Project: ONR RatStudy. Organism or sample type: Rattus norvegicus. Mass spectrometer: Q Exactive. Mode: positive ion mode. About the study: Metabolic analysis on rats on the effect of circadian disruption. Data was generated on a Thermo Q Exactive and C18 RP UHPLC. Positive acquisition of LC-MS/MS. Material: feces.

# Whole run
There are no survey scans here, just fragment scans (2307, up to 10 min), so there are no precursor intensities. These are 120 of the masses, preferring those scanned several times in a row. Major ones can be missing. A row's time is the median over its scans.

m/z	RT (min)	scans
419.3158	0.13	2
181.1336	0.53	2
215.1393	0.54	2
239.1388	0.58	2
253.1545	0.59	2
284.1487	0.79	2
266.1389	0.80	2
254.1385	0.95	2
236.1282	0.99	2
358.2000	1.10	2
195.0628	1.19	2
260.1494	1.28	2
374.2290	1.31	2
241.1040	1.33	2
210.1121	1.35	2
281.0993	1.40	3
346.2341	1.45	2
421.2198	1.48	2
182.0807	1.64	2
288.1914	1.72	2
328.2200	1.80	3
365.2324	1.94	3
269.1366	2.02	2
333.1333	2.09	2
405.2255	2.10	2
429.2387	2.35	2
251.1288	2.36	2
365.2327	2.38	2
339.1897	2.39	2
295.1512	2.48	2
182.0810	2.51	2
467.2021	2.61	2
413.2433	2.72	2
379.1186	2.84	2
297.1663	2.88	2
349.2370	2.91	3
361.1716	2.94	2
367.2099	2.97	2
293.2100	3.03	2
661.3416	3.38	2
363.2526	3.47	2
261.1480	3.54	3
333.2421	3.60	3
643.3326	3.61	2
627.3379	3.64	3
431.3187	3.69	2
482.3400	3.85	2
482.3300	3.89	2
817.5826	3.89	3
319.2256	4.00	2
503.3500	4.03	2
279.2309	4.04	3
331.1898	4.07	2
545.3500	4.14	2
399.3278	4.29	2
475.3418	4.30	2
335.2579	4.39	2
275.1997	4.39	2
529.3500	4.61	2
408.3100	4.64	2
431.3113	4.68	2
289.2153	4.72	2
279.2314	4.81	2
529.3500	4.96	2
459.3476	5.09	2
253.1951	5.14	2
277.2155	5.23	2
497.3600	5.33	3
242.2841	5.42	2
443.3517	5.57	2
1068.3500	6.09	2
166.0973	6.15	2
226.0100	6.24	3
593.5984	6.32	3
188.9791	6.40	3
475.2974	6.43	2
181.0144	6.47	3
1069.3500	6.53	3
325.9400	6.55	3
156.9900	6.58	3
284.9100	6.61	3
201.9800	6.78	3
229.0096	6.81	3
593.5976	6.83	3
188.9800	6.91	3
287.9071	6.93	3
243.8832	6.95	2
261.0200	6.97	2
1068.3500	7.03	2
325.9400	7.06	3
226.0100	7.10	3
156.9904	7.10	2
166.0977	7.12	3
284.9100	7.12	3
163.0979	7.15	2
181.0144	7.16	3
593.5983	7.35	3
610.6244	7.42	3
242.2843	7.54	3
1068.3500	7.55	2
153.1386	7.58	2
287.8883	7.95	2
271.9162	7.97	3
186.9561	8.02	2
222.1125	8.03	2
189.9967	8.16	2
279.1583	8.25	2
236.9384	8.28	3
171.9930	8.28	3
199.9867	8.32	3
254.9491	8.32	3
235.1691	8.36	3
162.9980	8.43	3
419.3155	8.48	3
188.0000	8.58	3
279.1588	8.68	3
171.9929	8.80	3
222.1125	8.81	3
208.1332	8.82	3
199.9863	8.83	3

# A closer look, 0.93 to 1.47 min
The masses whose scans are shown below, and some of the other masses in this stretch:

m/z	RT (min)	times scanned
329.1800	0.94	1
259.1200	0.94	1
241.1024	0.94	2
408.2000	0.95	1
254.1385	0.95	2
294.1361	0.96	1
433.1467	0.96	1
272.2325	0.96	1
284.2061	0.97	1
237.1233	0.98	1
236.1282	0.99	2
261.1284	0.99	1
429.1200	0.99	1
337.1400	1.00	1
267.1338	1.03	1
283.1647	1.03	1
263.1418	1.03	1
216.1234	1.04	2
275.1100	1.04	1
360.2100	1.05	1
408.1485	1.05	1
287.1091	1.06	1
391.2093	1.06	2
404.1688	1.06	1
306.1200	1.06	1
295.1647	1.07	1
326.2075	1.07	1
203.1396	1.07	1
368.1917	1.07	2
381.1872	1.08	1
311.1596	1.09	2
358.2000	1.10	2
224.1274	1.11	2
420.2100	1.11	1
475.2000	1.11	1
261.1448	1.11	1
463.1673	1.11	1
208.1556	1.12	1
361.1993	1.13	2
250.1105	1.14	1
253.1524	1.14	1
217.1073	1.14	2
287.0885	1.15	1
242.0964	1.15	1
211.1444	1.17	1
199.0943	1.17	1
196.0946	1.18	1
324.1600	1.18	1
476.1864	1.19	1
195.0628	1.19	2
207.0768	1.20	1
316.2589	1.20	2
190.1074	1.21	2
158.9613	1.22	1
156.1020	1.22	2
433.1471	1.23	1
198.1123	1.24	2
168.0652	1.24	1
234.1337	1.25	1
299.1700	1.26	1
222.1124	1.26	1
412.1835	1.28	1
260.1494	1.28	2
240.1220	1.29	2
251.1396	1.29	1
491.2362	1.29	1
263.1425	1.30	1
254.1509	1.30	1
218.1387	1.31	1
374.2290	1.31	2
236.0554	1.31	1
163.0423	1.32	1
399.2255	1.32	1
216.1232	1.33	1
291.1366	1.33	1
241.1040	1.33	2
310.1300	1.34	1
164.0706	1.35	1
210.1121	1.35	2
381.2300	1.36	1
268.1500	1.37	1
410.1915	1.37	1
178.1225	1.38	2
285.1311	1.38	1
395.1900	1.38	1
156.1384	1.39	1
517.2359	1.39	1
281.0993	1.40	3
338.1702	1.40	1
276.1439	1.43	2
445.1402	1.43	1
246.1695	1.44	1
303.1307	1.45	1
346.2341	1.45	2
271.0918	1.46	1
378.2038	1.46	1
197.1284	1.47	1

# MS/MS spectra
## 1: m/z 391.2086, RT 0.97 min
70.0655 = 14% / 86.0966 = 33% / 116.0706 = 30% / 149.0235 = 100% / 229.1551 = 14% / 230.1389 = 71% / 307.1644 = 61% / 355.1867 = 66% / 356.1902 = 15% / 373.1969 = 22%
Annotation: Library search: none. No formula scored well. Mass differences fit H2O to 373.1969, 2 H2O to 355.1867, C6H10O5 to 229.1551. By mass alone: 116.0706 C5H10NO2+, 86.0966 C5H12N+, 70.0655 C4H8N+. Commonly read as 86.0966 (leucine or isoleucine immonium), though other structures fit.

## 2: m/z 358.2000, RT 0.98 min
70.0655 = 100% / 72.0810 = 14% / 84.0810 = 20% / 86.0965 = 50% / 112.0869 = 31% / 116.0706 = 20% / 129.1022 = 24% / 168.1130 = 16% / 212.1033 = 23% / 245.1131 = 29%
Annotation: Ion C16H28N3O6+, likely [M+H]+ of C16H27N3O6; structure open.
Peak formulas, by exact mass:
  245.1131 = C10H17N2O5+ (loss of C6H11NO)
  212.1033 = C9H14N3O3+ (loss of C7H14O3)
  168.1130 = C8H14N3O+ (loss of C8H14O5)
  129.1022 = C6H13N2O+
  116.0706 = C5H10NO2+
  112.0869 = C5H10N3+
  86.0965 = C5H12N+
  84.0810 = C5H10N+
  72.0810 = C4H10N+
  70.0655 = C4H8N+

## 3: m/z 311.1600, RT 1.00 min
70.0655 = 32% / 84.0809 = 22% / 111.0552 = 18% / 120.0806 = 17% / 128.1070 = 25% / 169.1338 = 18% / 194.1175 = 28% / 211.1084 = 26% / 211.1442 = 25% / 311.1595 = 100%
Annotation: Best ion formula, uncertain: C15H23N2O5+.
Peak formulas, by exact mass:
  311.1595 = precursor
  211.1442 = C11H19N2O2+ (loss of C4H4O3)
  211.1084 = C10H15N2O3+ (loss of C5H8O2)
  194.1175 = C11H16NO2+ (loss of C4H7NO3)
  169.1338 = C9H17N2O+ (loss of C6H6O4)
  128.1070 = C7H14NO+ (loss of C8H9NO4)
  120.0806 = C8H10N+ (loss of C7H13NO5)
  111.0552 = C5H7N2O+
  84.0809 = C5H10N+
  70.0655 = C4H8N+

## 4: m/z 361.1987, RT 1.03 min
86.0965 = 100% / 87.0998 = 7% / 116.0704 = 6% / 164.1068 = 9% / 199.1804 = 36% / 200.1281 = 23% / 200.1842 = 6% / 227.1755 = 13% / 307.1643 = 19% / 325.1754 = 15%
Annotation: Ion C16H29N2O7+, likely [M+H]+ of C16H28N2O7; structure open. Likely class: Carboxylic acids and derivatives.
Peak formulas, by exact mass:
  325.1754 = C16H25N2O5+ (loss of 2 H2O)
  307.1643 = C16H23N2O4+ (loss of 3 H2O)
  227.1755 = C12H23N2O2+ (loss of C4H6O5)
  200.1281 = C10H18NO3+ (loss of C6H11NO4)
  199.1804 = C11H23N2O+ (loss of C5H6O6)
  164.1068 = C10H14NO+ (loss of C6H15NO6)
  116.0704 = C5H10NO2+
  86.0965 = C5H12N+

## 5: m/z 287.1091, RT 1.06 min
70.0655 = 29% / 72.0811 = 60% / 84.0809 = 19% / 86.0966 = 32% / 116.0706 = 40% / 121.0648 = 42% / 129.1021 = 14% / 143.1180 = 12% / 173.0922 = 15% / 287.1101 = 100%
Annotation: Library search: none. No formula scored well. By mass alone: 86.0966 C5H12N+, 84.0809 C5H10N+, 72.0811 C4H10N+, 70.0655 C4H8N+. Commonly read as 86.0966 (leucine or isoleucine immonium), 84.0809 (lysine or pipecolate immonium), 70.0655 (proline immonium), though other structures fit.

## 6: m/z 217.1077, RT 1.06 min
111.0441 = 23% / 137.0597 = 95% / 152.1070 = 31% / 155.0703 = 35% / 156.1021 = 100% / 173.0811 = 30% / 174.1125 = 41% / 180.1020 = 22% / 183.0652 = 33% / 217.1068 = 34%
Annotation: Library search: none. No formula scored well.

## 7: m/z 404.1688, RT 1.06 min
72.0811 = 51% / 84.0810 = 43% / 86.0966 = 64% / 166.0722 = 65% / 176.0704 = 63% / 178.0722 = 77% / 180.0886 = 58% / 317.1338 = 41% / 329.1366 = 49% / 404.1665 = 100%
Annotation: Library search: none. No formula scored well. Mass differences fit C2H5NO2 to 329.1366. By mass alone: 86.0966 C5H12N+, 84.0810 C5H10N+, 72.0811 C4H10N+. Commonly read as 86.0966 (leucine or isoleucine immonium), 84.0810 (lysine or pipecolate immonium), though other structures fit.

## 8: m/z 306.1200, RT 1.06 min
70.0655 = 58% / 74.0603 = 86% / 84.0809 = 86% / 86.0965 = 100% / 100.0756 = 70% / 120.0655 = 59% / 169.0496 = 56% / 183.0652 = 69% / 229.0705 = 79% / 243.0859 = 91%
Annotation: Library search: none. Candidate ion formulas, none certain: C12H20NO8+ 0.29. By mass alone: 120.0655 C4H10NO3+, 86.0965 C5H12N+, 84.0809 C5H10N+, 74.0603 C3H8NO+, 70.0655 C4H8N+. Commonly read as 86.0965 (leucine or isoleucine immonium), 84.0809 (lysine or pipecolate immonium), 70.0655 (proline immonium), though other structures fit.

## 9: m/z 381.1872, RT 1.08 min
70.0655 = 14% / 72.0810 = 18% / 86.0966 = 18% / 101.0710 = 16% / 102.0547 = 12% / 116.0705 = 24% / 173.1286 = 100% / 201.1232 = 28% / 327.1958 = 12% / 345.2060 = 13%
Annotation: Ion C15H29N2O9+, likely [M+H]+ of C15H28N2O9; structure open. Likely class: Carboxylic acids and derivatives. A better scan would help confirm this.
Peak formulas, by exact mass:
  201.1232 = C9H17N2O3+ (loss of C6H12O6)
  173.1286 = C8H17N2O2+
  116.0705 = C5H10NO2+
  102.0547 = C4H8NO2+
  101.0710 = C4H9N2O+
  86.0966 = C5H12N+
  72.0810 = C4H10N+
  70.0655 = C4H8N+

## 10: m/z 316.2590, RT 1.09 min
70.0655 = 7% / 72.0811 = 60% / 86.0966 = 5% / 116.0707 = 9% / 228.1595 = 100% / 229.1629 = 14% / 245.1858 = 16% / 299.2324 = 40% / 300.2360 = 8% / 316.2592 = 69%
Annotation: Ion C16H34N3O3+, likely [M+H]+ of C16H33N3O3; structure open.
Candidates for C16H33N3O3 [M+H]+, with the chance of each:
  NCCCCNCCCNC(=O)CCCCCCCC(=O)O (in silico): 0.14
  NCCCNCCCCNC(=O)CCCCCCCC(=O)O (in silico): 0.06
  something else: 0.80
Peak formulas, by exact mass:
  316.2592 = precursor
  299.2324 = C16H31N2O3+ (loss of NH3)
  245.1858 = C12H25N2O3+ (loss of C4H9N)
  228.1595 = C12H22NO3+ (loss of C4H12N2)
  116.0707 = C5H10NO2+
  86.0966 = C5H12N+
  72.0811 = C4H10N+
  70.0655 = C4H8N+

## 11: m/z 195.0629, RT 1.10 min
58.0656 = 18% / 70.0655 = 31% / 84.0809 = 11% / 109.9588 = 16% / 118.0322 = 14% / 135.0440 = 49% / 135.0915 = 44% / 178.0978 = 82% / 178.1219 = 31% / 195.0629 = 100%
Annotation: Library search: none. No formula scored well. By mass alone: 58.0656 C3H8N+.

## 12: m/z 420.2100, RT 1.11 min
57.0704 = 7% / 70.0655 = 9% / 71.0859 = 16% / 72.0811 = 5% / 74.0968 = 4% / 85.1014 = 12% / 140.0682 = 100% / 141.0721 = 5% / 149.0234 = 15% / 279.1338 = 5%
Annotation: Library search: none. No formula scored well. By mass alone: 85.1014 C6H13+, 71.0859 C5H11+, 70.0655 C4H8N+, 57.0704 C4H9+.

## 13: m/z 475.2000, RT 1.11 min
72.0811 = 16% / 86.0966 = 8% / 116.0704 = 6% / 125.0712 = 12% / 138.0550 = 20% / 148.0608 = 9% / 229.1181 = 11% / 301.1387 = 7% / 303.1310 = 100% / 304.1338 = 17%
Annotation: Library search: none. No formula scored well. By mass alone: 116.0704 C5H10NO2+, 86.0966 C5H12N+, 72.0811 C4H10N+.

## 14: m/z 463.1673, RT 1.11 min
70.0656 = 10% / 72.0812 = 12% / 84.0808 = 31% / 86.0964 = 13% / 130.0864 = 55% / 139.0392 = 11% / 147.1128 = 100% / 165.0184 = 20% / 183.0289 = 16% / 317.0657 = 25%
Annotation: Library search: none. Candidate ion formulas, none certain: C17H27N4O11+ 0.17. By mass alone: 86.0964 C5H12N+, 84.0808 C5H10N+, 72.0812 C4H10N+, 70.0656 C4H8N+. Commonly read as 84.0808 (lysine or pipecolate immonium), though other structures fit.

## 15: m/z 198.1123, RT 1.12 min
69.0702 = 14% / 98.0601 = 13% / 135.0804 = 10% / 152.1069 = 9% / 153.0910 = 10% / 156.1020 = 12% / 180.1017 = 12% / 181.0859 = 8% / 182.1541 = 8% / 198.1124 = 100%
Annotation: The ion is C10H16NO3+.
Peak formulas, by exact mass:
  198.1124 = precursor
  181.0859 = C10H13O3+ (loss of NH3)
  180.1017 = C10H14NO2+ (loss of H2O)
  156.1020 = C8H14NO2+ (loss of C2H2O)
  153.0910 = C9H13O2+ (loss of CH3NO)
  152.1069 = C9H14NO+ (loss of CH2O2)
  135.0804 = C9H11O+ (loss of CH5NO2)
  98.0601 = C5H8NO+ (loss of C5H8O2)
  69.0702 = C5H9+ (loss of C5H7NO3)

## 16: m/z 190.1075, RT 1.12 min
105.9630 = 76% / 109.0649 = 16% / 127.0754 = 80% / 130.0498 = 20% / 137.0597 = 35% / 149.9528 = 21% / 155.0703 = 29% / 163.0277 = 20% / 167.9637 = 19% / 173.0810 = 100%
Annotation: The ion is C8H16NO4+. A better scan would help confirm this.
Peak formulas, by exact mass:
  173.0810 = C8H13O4+ (loss of NH3)
  155.0703 = C8H11O3+ (loss of H2O + NH3)
  137.0597 = C8H9O2+ (loss of 2 H2O + NH3)
  127.0754 = C7H11O2+ (loss of CH5NO2)
  109.0649 = C7H9O+

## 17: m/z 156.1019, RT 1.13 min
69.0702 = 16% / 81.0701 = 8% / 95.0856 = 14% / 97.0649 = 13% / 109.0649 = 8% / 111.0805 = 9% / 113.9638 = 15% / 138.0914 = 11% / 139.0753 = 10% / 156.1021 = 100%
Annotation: The ion is C8H14NO2+.
Peak formulas, by exact mass:
  156.1021 = precursor
  139.0753 = C8H11O2+ (loss of NH3)
  138.0914 = C8H12NO+ (loss of H2O)
  111.0805 = C7H11O+ (loss of CH3NO)
  109.0649 = C7H9O+ (loss of CH5NO)
  97.0649 = C6H9O+ (loss of C2H5NO)
  95.0856 = C7H11+ (loss of CH3NO2)
  81.0701 = C6H9+ (loss of C2H5NO2)
  69.0702 = C5H9+ (loss of C3H5NO2)

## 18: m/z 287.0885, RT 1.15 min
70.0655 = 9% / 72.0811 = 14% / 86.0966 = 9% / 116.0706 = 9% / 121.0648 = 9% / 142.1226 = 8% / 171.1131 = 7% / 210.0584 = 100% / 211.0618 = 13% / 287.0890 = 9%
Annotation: Best ion formula, uncertain: C14H16NaO5+. Another ion of the same compound would help confirm this. Some main peaks are unassigned, so the spectrum may be mixed.

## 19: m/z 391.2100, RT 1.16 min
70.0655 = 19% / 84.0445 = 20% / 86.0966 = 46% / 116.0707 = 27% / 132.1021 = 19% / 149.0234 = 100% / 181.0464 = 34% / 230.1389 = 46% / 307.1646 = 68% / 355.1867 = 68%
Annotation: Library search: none. No formula scored well. By mass alone: 116.0707 C5H10NO2+, 86.0966 C5H12N+, 84.0445 C4H6NO+, 70.0655 C4H8N+. Commonly read as 86.0966 (leucine or isoleucine immonium), 84.0445 (glutamate or glutamine fragment), 70.0655 (proline immonium), though other structures fit.

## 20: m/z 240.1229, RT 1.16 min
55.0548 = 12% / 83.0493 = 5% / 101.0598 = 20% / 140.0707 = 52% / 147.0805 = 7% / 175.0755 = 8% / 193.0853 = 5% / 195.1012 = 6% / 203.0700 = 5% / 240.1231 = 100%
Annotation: Ion C12H18NO4+, likely [M+H]+ of C12H17NO4; structure open.
Peak formulas, by exact mass:
  240.1231 = precursor
  195.1012 = C11H15O3+ (loss of CH3NO)
  193.0853 = C11H13O3+ (loss of CH5NO)
  175.0755 = C11H11O2+
  147.0805 = C10H11O+ (loss of C2H7NO3)
  140.0707 = C7H10NO2+ (loss of C5H8O2)
  101.0598 = C5H9O2+ (loss of C7H9NO2)
  83.0493 = C5H7O+ (loss of C7H11NO3)
  55.0548 = C4H7+ (loss of C8H11NO4)

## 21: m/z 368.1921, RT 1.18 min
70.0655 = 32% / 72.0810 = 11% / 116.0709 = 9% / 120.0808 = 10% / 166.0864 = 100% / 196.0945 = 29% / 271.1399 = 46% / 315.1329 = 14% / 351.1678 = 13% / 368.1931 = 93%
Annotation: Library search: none. No formula scored well. Mass differences fit NH3 to 351.1678. By mass alone: 120.0808 C8H10N+, 116.0709 C5H10NO2+, 72.0810 C4H10N+, 70.0655 C4H8N+. Commonly read as 70.0655 (proline immonium), though other structures fit.

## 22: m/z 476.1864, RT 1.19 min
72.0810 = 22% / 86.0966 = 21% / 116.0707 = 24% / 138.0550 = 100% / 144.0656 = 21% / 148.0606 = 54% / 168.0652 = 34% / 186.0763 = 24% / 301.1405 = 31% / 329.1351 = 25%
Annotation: [M+H]+ of C19H29N3O11. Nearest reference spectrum (anNAM)-Ae, CC(=O)NC1C2OCC(O2)C(O)C1OC(C)C(=O)NC(C)C(=O)NC(CCC(=O)O)C(=O)O; the fit is partial, so an isomer is as likely. Belongs to Organic acids and derivatives > Carboxylic acids and derivatives.
Peak formulas, by exact mass:
  329.1351 = C14H21N2O7+ (loss of C5H9NO4)
  301.1405 = C13H21N2O6+ (loss of C6H9NO5)
  186.0763 = C8H12NO4+
  168.0652 = C8H10NO3+
  148.0606 = C5H10NO4+
  144.0656 = C6H10NO3+
  138.0550 = C7H8NO2+
  116.0707 = C5H10NO2+

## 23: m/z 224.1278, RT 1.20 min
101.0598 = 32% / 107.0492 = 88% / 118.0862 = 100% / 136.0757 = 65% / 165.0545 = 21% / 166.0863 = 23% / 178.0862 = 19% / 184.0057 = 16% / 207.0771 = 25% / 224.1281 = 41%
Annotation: The ion is C12H18NO3+.
Peak formulas, by exact mass:
  224.1281 = precursor
  178.0862 = C10H12NO2+ (loss of C2H6O)
  166.0863 = C9H12NO2+ (loss of C3H6O)
  165.0545 = C9H9O3+ (loss of C3H9N)
  136.0757 = C8H10NO+ (loss of C4H8O2)
  118.0862 = C5H12NO2+ (loss of C7H6O)
  107.0492 = C7H7O+ (loss of C5H11NO2)
  101.0598 = C5H9O2+ (loss of C7H9NO)

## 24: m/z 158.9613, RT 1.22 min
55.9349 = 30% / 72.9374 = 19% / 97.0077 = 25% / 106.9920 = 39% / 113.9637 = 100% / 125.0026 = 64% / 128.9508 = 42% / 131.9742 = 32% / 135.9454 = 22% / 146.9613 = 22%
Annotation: Likely salt cluster ion.

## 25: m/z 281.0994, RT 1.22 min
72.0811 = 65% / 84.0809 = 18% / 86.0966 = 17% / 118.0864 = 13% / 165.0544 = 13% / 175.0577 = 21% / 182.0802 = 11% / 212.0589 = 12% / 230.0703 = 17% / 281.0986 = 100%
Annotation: Best ion formula, uncertain: C10H21N2O3S2+. This spectrum alone may not be enough to confirm it.
Candidates for C10H20N2O3S2 [M+H]+, with the chance of each:
  H-met-met-oh, CSCCC(N)C(=O)NC(CCSC)C(=O)O: 0.41
  something else: 0.59
Peak formulas, by exact mass:
  281.0986 = precursor
  118.0864 = C5H12NO2+ (loss of C5H9NOS2)
  86.0966 = C5H12N+ (loss of C5H9NO3S2)
  84.0809 = C5H10N+ (loss of C5H11NO3S2)
  72.0811 = C4H10N+

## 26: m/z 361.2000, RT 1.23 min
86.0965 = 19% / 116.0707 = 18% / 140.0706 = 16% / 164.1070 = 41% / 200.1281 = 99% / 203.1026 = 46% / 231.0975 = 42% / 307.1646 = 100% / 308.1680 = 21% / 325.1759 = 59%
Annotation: Ion C16H29N2O7+, likely [M+H]+ of C16H28N2O7; structure open. Likely class: Carboxylic acids and derivatives.
Peak formulas, by exact mass:
  325.1759 = C16H25N2O5+ (loss of 2 H2O)
  307.1646 = C16H23N2O4+ (loss of 3 H2O)
  231.0975 = C9H15N2O5+ (loss of C7H14O2)
  203.1026 = C8H15N2O4+ (loss of C8H14O3)
  200.1281 = C10H18NO3+ (loss of C6H11NO4)
  164.1070 = C10H14NO+ (loss of C6H15NO6)
  140.0706 = C7H10NO2+
  116.0707 = C5H10NO2+
  86.0965 = C5H12N+

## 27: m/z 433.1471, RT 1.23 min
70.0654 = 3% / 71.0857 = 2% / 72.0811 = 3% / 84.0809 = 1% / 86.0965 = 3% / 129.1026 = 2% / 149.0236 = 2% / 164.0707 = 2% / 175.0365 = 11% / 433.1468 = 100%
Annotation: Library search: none. No formula scored well. By mass alone: 86.0965 C5H12N+, 84.0809 C5H10N+, 72.0811 C4H10N+, 71.0857 C5H11+, 70.0654 C4H8N+. Commonly read as 86.0965 (leucine or isoleucine immonium), 70.0654 (proline immonium), though other structures fit.

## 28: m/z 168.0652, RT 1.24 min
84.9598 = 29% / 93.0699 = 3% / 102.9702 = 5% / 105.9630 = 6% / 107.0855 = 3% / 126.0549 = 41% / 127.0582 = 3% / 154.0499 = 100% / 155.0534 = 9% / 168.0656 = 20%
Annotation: Ion C8H10NO3+, likely [M+H]+ of C8H9NO3; structure open. Likely class: Pyridines and derivatives.
Peak formulas, by exact mass:
  168.0656 = precursor
  154.0499 = C7H8NO3+ (loss of CH2)
  126.0549 = C6H8NO2+ (loss of C2H2O)

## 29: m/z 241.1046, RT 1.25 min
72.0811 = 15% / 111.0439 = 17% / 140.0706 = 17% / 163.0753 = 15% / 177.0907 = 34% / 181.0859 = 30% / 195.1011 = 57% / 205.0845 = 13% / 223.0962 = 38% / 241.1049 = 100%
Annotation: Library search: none. No formula scored well. Mass differences fit 2 H2O to 205.0845. By mass alone: 72.0811 C4H10N+.

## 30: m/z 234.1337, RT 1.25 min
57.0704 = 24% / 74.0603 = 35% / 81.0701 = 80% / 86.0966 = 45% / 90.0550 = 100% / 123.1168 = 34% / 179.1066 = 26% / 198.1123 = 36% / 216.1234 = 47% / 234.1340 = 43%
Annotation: Ion C10H20NO5+, likely [M+H]+ of C10H19NO5; structure open.
Candidates for C10H19NO5 [M+H]+, with the chance of each:
  CC(O)C(C)(C)C(O)C(=O)NCCC(=O)O: 0.30
  Hopantenic acid, CC(C)(CO)C(O)C(=O)NCCCC(=O)O: 0.04
  CCC(O)CC(O)CC(=O)NC(C)C(=O)O (in silico): 0.04
  something else: 0.62
Peak formulas, by exact mass:
  234.1340 = precursor
  216.1234 = C10H18NO4+ (loss of H2O)
  198.1123 = C10H16NO3+ (loss of 2 H2O)
  123.1168 = C9H15+ (loss of CH5NO5)
  90.0550 = C3H8NO2+ (loss of C7H12O3)
  86.0966 = C5H12N+ (loss of C5H8O5)
  81.0701 = C6H9+ (loss of C4H11NO5)
  74.0603 = C3H8NO+ (loss of C7H12O4)
  57.0704 = C4H9+ (loss of C6H11NO5)

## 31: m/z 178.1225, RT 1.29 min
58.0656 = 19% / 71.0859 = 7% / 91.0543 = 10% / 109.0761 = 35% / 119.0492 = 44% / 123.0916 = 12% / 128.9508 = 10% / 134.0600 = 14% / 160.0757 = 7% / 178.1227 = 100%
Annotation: Ion C11H16NO+, likely [M+H]+ of C11H15NO; structure open.
Peak formulas, by exact mass:
  178.1227 = precursor
  134.0600 = C8H8NO+ (loss of C3H8)
  119.0492 = C8H7O+ (loss of C3H9N)
  91.0543 = C7H7+ (loss of C4H9NO)
  71.0859 = C5H11+ (loss of C6H5NO)
  58.0656 = C3H8N+ (loss of C8H8O)

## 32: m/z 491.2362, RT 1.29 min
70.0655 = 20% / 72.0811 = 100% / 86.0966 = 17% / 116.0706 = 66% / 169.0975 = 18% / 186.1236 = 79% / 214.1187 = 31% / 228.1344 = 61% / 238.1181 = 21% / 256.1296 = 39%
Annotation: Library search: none. No formula scored well. By mass alone: 116.0706 C5H10NO2+, 86.0966 C5H12N+, 72.0811 C4H10N+, 70.0655 C4H8N+. Commonly read as 86.0966 (leucine or isoleucine immonium), 70.0655 (proline immonium), though other structures fit.

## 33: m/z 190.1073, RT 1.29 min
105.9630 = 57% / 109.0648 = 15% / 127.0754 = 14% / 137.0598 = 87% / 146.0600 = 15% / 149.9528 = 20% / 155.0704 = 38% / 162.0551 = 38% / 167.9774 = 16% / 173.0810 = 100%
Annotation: Ion C8H16NO4+, likely [M+NH4]+ of C8H12O4; structure open.
Peak formulas, by exact mass:
  173.0810 = C8H13O4+ (loss of NH3)
  155.0704 = C8H11O3+ (loss of H2O + NH3)
  137.0598 = C8H9O2+ (loss of 2 H2O + NH3)
  127.0754 = C7H11O2+ (loss of CH5NO2)
  109.0648 = C7H9O+

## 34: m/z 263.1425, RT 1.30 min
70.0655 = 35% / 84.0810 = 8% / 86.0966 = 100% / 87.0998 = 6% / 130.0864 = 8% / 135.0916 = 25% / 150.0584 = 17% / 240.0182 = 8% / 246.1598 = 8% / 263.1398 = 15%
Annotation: [M+H]+ of C11H22N2O3S; probably Leu-met, CSCCC(NC(=O)C(N)CC(C)C)C(=O)O or a near isomer. Likely class: Carboxylic acids and derivatives.
Candidates for C11H22N2O3S [M+H]+, with the chance of each:
  Leu-met, CSCCC(NC(=O)C(N)CC(C)C)C(=O)O: 0.27
  H-Ile-Met-OH, CCC(C)C(N)C(=O)NC(CCSC)C(=O)O: 0.06
  something else: 0.67
Peak formulas, by exact mass:
  263.1398 = precursor
  150.0584 = C5H12NO2S+ (loss of C6H11NO)
  135.0916 = C8H11N2+
  130.0864 = C6H12NO2+ (loss of C5H11NOS)
  86.0966 = C5H12N+ (loss of C6H11NO3S)
  84.0810 = C5H10N+ (loss of C6H13NO3S)
  70.0655 = C4H8N+ (loss of C7H15NO3S)

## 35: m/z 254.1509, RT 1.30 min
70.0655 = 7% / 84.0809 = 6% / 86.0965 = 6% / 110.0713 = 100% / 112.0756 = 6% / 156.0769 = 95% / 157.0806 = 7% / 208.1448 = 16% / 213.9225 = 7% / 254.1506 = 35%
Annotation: [M+H]+ of C12H19N3O3; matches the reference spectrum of CCCCCC(=O)NC(Cc1c[nH]cn1)C(=O)O. Isomers are not excluded.
Peak formulas, by exact mass:
  254.1506 = precursor
  208.1448 = C11H18N3O+ (loss of CH2O2)
  156.0769 = C6H10N3O2+ (piece *NC(Cc1c[nH]cn1)C(=O)O)
  110.0713 = C5H8N3+ histidine immonium
  86.0965 = C5H12N+ (loss of C7H8N2O3)
  84.0809 = C5H10N+ (loss of C7H10N2O3)
  70.0655 = C4H8N+ (loss of C8H12N2O3)

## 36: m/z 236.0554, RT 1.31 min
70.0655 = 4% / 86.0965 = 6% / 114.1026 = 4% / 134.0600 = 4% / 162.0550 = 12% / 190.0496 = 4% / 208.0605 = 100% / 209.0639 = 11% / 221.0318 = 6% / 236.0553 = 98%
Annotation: Ion C11H10NO5+, likely [M+H]+ of C11H9NO5; structure open.
Peak formulas, by exact mass:
  236.0553 = precursor
  208.0605 = C10H10NO4+ (loss of CO)
  162.0550 = C9H8NO2+ (loss of C2H2O3)

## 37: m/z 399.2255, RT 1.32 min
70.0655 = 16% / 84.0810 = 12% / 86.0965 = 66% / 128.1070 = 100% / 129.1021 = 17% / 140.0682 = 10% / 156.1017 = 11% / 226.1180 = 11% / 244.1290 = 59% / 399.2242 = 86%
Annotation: Ion C18H31N4O6+, likely [M+H]+ of C18H30N4O6; structure open.
Peak formulas, by exact mass:
  399.2242 = precursor
  244.1290 = C10H18N3O4+ (loss of C8H13NO2)
  226.1180 = C10H16N3O3+ (loss of C8H15NO3)
  156.1017 = C8H14NO2+
  129.1021 = C6H13N2O+
  128.1070 = C7H14NO+
  86.0965 = C5H12N+
  84.0810 = C5H10N+
  70.0655 = C4H8N+

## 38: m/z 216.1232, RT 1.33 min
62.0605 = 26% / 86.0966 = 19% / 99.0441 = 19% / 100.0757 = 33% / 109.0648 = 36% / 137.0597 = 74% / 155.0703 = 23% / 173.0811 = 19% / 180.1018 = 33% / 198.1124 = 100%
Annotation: Appears at about the same time as scan 30, and together they fit one molecule, C10H19NO5, as [M+H]+ there and [M+H-H2O]+ here. The ion is then C10H18NO4+.
Peak formulas, by exact mass:
  198.1124 = C10H16NO3+ (loss of H2O)
  180.1018 = C10H14NO2+ (loss of 2 H2O)
  173.0811 = C8H13O4+ (loss of C2H5N)
  155.0703 = C8H11O3+ (loss of C2H7NO)
  137.0597 = C8H9O2+
  109.0648 = C7H9O+ (loss of C3H9NO3)
  100.0757 = C5H10NO+ (loss of C5H8O3)
  99.0441 = C5H7O2+ (loss of C5H11NO2)
  86.0966 = C5H12N+ (loss of C5H6O4)
  62.0605 = C2H8NO+ (loss of C8H10O3)

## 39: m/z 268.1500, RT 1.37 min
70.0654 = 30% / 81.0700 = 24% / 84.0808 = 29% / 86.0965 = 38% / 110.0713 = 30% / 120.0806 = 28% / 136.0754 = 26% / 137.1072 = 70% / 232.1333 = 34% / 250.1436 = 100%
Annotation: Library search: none. No formula scored well. By mass alone: 86.0965 C5H12N+, 84.0808 C5H10N+, 81.0700 C6H9+, 70.0654 C4H8N+. Commonly read as 86.0965 (leucine or isoleucine immonium), 84.0808 (lysine or pipecolate immonium), 70.0654 (proline immonium), though other structures fit.

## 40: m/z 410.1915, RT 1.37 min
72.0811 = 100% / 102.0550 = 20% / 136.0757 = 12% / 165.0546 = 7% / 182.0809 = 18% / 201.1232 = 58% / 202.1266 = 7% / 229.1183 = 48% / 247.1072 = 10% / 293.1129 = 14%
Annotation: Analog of Glu-Val-Phe (CC(C)C(NC(=O)C(N)CCC(=O)O)C(=O)NC(Cc1ccccc1)C(=O)O); mass difference +15.9949, +O. So [M+H]+ of C19H27N3O7. The link is tentative.
Peak formulas, by exact mass:
  229.1183 = C10H17N2O4+ (loss of C9H11NO3)
  201.1232 = C9H17N2O3+
  182.0809 = C9H12NO3+
  165.0546 = C9H9O3+
  136.0757 = C8H10NO+
  102.0550 = C4H8NO2+
  72.0811 = C4H10N+

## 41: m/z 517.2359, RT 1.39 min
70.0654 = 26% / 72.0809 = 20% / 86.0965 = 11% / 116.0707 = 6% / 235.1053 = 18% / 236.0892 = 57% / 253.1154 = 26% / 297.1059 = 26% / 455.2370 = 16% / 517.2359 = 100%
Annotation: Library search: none. No formula scored well. By mass alone: 116.0707 C5H10NO2+, 86.0965 C5H12N+, 72.0809 C4H10N+, 70.0654 C4H8N+. Commonly read as 86.0965 (leucine or isoleucine immonium), 70.0654 (proline immonium), though other structures fit.

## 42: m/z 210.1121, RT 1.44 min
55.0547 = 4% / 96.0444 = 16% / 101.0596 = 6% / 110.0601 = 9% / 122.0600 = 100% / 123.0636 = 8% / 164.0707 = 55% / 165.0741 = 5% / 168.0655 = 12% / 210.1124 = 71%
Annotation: The ion is C11H16NO3+.
Peak formulas, by exact mass:
  210.1124 = precursor
  168.0655 = C8H10NO3+ (loss of C3H6)
  164.0707 = C9H10NO2+ (loss of C2H6O)
  122.0600 = C7H8NO+ (loss of C4H8O2)
  110.0601 = C6H8NO+ (loss of C5H8O2)
  101.0596 = C5H9O2+ (loss of C6H7NO)
  96.0444 = C5H6NO+ (loss of C6H10O2)
  55.0547 = C4H7+ (loss of C7H9NO3)

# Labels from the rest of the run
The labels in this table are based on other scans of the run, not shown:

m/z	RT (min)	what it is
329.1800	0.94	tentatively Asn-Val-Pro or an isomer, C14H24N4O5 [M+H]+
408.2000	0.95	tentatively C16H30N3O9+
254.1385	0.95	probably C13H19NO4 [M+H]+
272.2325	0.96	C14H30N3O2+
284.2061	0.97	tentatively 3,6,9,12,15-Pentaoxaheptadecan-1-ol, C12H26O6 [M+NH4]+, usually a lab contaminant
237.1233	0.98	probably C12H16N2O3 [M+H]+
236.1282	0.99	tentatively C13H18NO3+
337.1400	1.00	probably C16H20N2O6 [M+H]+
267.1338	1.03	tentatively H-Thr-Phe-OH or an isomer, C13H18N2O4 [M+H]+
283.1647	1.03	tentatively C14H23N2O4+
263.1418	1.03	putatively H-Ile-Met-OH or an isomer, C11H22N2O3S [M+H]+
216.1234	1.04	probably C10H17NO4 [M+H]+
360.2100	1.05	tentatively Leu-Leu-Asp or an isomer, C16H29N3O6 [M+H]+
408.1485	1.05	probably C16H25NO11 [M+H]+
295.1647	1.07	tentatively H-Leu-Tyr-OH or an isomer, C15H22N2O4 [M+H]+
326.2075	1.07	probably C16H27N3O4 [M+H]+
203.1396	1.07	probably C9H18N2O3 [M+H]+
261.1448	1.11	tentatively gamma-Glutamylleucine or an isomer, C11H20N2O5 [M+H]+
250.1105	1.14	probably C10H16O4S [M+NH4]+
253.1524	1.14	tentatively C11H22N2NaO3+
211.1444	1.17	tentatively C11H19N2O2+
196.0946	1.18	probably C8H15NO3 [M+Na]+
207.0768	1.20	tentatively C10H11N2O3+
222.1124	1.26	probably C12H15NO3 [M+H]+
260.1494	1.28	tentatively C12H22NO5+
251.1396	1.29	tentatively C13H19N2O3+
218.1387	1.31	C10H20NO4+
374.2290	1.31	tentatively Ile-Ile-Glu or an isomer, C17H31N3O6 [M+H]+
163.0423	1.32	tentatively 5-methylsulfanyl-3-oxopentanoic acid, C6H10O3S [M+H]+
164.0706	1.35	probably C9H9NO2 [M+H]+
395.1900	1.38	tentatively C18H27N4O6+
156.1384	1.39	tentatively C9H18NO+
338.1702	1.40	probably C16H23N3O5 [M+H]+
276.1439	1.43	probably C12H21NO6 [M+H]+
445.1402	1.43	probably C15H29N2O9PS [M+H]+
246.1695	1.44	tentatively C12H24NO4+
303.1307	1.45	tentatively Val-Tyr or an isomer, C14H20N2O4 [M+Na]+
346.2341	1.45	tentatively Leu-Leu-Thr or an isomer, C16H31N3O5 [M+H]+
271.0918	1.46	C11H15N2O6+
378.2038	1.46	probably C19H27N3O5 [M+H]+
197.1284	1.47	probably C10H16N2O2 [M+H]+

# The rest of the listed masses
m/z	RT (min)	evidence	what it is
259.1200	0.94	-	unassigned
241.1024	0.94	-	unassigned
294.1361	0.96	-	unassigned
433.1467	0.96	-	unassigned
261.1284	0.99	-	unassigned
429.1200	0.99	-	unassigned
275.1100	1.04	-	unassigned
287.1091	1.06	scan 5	unassigned
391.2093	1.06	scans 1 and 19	unassigned
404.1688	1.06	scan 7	unassigned
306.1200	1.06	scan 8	unassigned
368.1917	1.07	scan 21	unassigned
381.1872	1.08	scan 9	probably C15H28N2O9 [M+H]+
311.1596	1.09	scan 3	tentatively C15H23N2O5+
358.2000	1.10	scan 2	probably C16H27N3O6 [M+H]+
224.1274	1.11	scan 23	C12H18NO3+
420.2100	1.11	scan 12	unassigned
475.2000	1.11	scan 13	unassigned
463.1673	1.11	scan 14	unassigned
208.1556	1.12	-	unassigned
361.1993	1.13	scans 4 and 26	probably C16H28N2O7 [M+H]+
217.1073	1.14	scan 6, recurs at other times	unassigned (perhaps background, or a peak's tail)
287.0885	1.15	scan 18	tentatively C14H16NaO5+ (the spectrum may be mixed)
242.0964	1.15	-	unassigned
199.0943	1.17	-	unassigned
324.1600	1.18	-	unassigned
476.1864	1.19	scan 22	tentatively (anNAM)-Ae or an isomer, C19H29N3O11 [M+H]+
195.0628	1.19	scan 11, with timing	probably [M+Na]+ of the molecule that gives 190.1074 (C8H12O4)
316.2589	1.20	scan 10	probably C16H33N3O3 [M+H]+
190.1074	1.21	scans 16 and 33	probably C8H12O4 [M+NH4]+
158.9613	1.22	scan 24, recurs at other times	probably a salt cluster ion (perhaps background, or a peak's tail)
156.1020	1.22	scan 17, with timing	probably [M+H-H2O]+ of the molecule that gives 196.0946 (C8H15NO3)
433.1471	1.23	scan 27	unassigned
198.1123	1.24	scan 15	C10H16NO3+
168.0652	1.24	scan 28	probably C8H9NO3 [M+H]+
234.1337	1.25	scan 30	probably C10H19NO5 [M+H]+
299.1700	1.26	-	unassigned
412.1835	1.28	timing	probably [M+K]+ of the molecule that gives 374.2290 (tentatively Ile-Ile-Glu or an isomer)
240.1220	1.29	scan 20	probably C12H17NO4 [M+H]+
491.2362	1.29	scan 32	unassigned
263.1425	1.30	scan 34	likely Leu-met or an isomer, C11H22N2O3S [M+H]+
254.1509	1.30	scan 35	putatively CCCCCC(=O)NC(Cc1c[nH]cn1)C(=O)O, C12H19N3O3 [M+H]+
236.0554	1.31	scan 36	probably C11H9NO5 [M+H]+
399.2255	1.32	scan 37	probably C18H30N4O6 [M+H]+
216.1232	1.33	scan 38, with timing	probably [M+H-H2O]+ of the molecule that gives 234.1337 (C10H19NO5)
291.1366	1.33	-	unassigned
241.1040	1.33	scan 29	unassigned
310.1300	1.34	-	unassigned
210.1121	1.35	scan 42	C11H16NO3+
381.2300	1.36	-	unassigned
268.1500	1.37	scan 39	unassigned
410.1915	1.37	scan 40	probably C19H27N3O7 [M+H]+
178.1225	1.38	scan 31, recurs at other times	probably C11H15NO [M+H]+ (perhaps background, or a peak's tail)
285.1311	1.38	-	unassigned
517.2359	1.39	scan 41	unassigned
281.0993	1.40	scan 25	tentatively C10H21N2O3S2+

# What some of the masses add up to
- At 1.18 min, 2 masses probably come from one molecule, C8H15NO3: 196.0946 [M+Na]+ and 156.1020 [M+H-H2O]+.
- At 1.21 min, 2 masses probably come from one molecule, C8H12O4: 190.1074 [M+NH4]+ and 195.0628 [M+Na]+.
- At 1.25 min, 2 masses probably come from one molecule, C10H19NO5: 234.1337 [M+H]+ and 216.1232 [M+H-H2O]+.
- At 1.31 min, 2 masses probably come from one molecule, tentatively Ile-Ile-Glu or an isomer (C17H31N3O6): 374.2290 [M+H]+ and 412.1835 [M+K]+.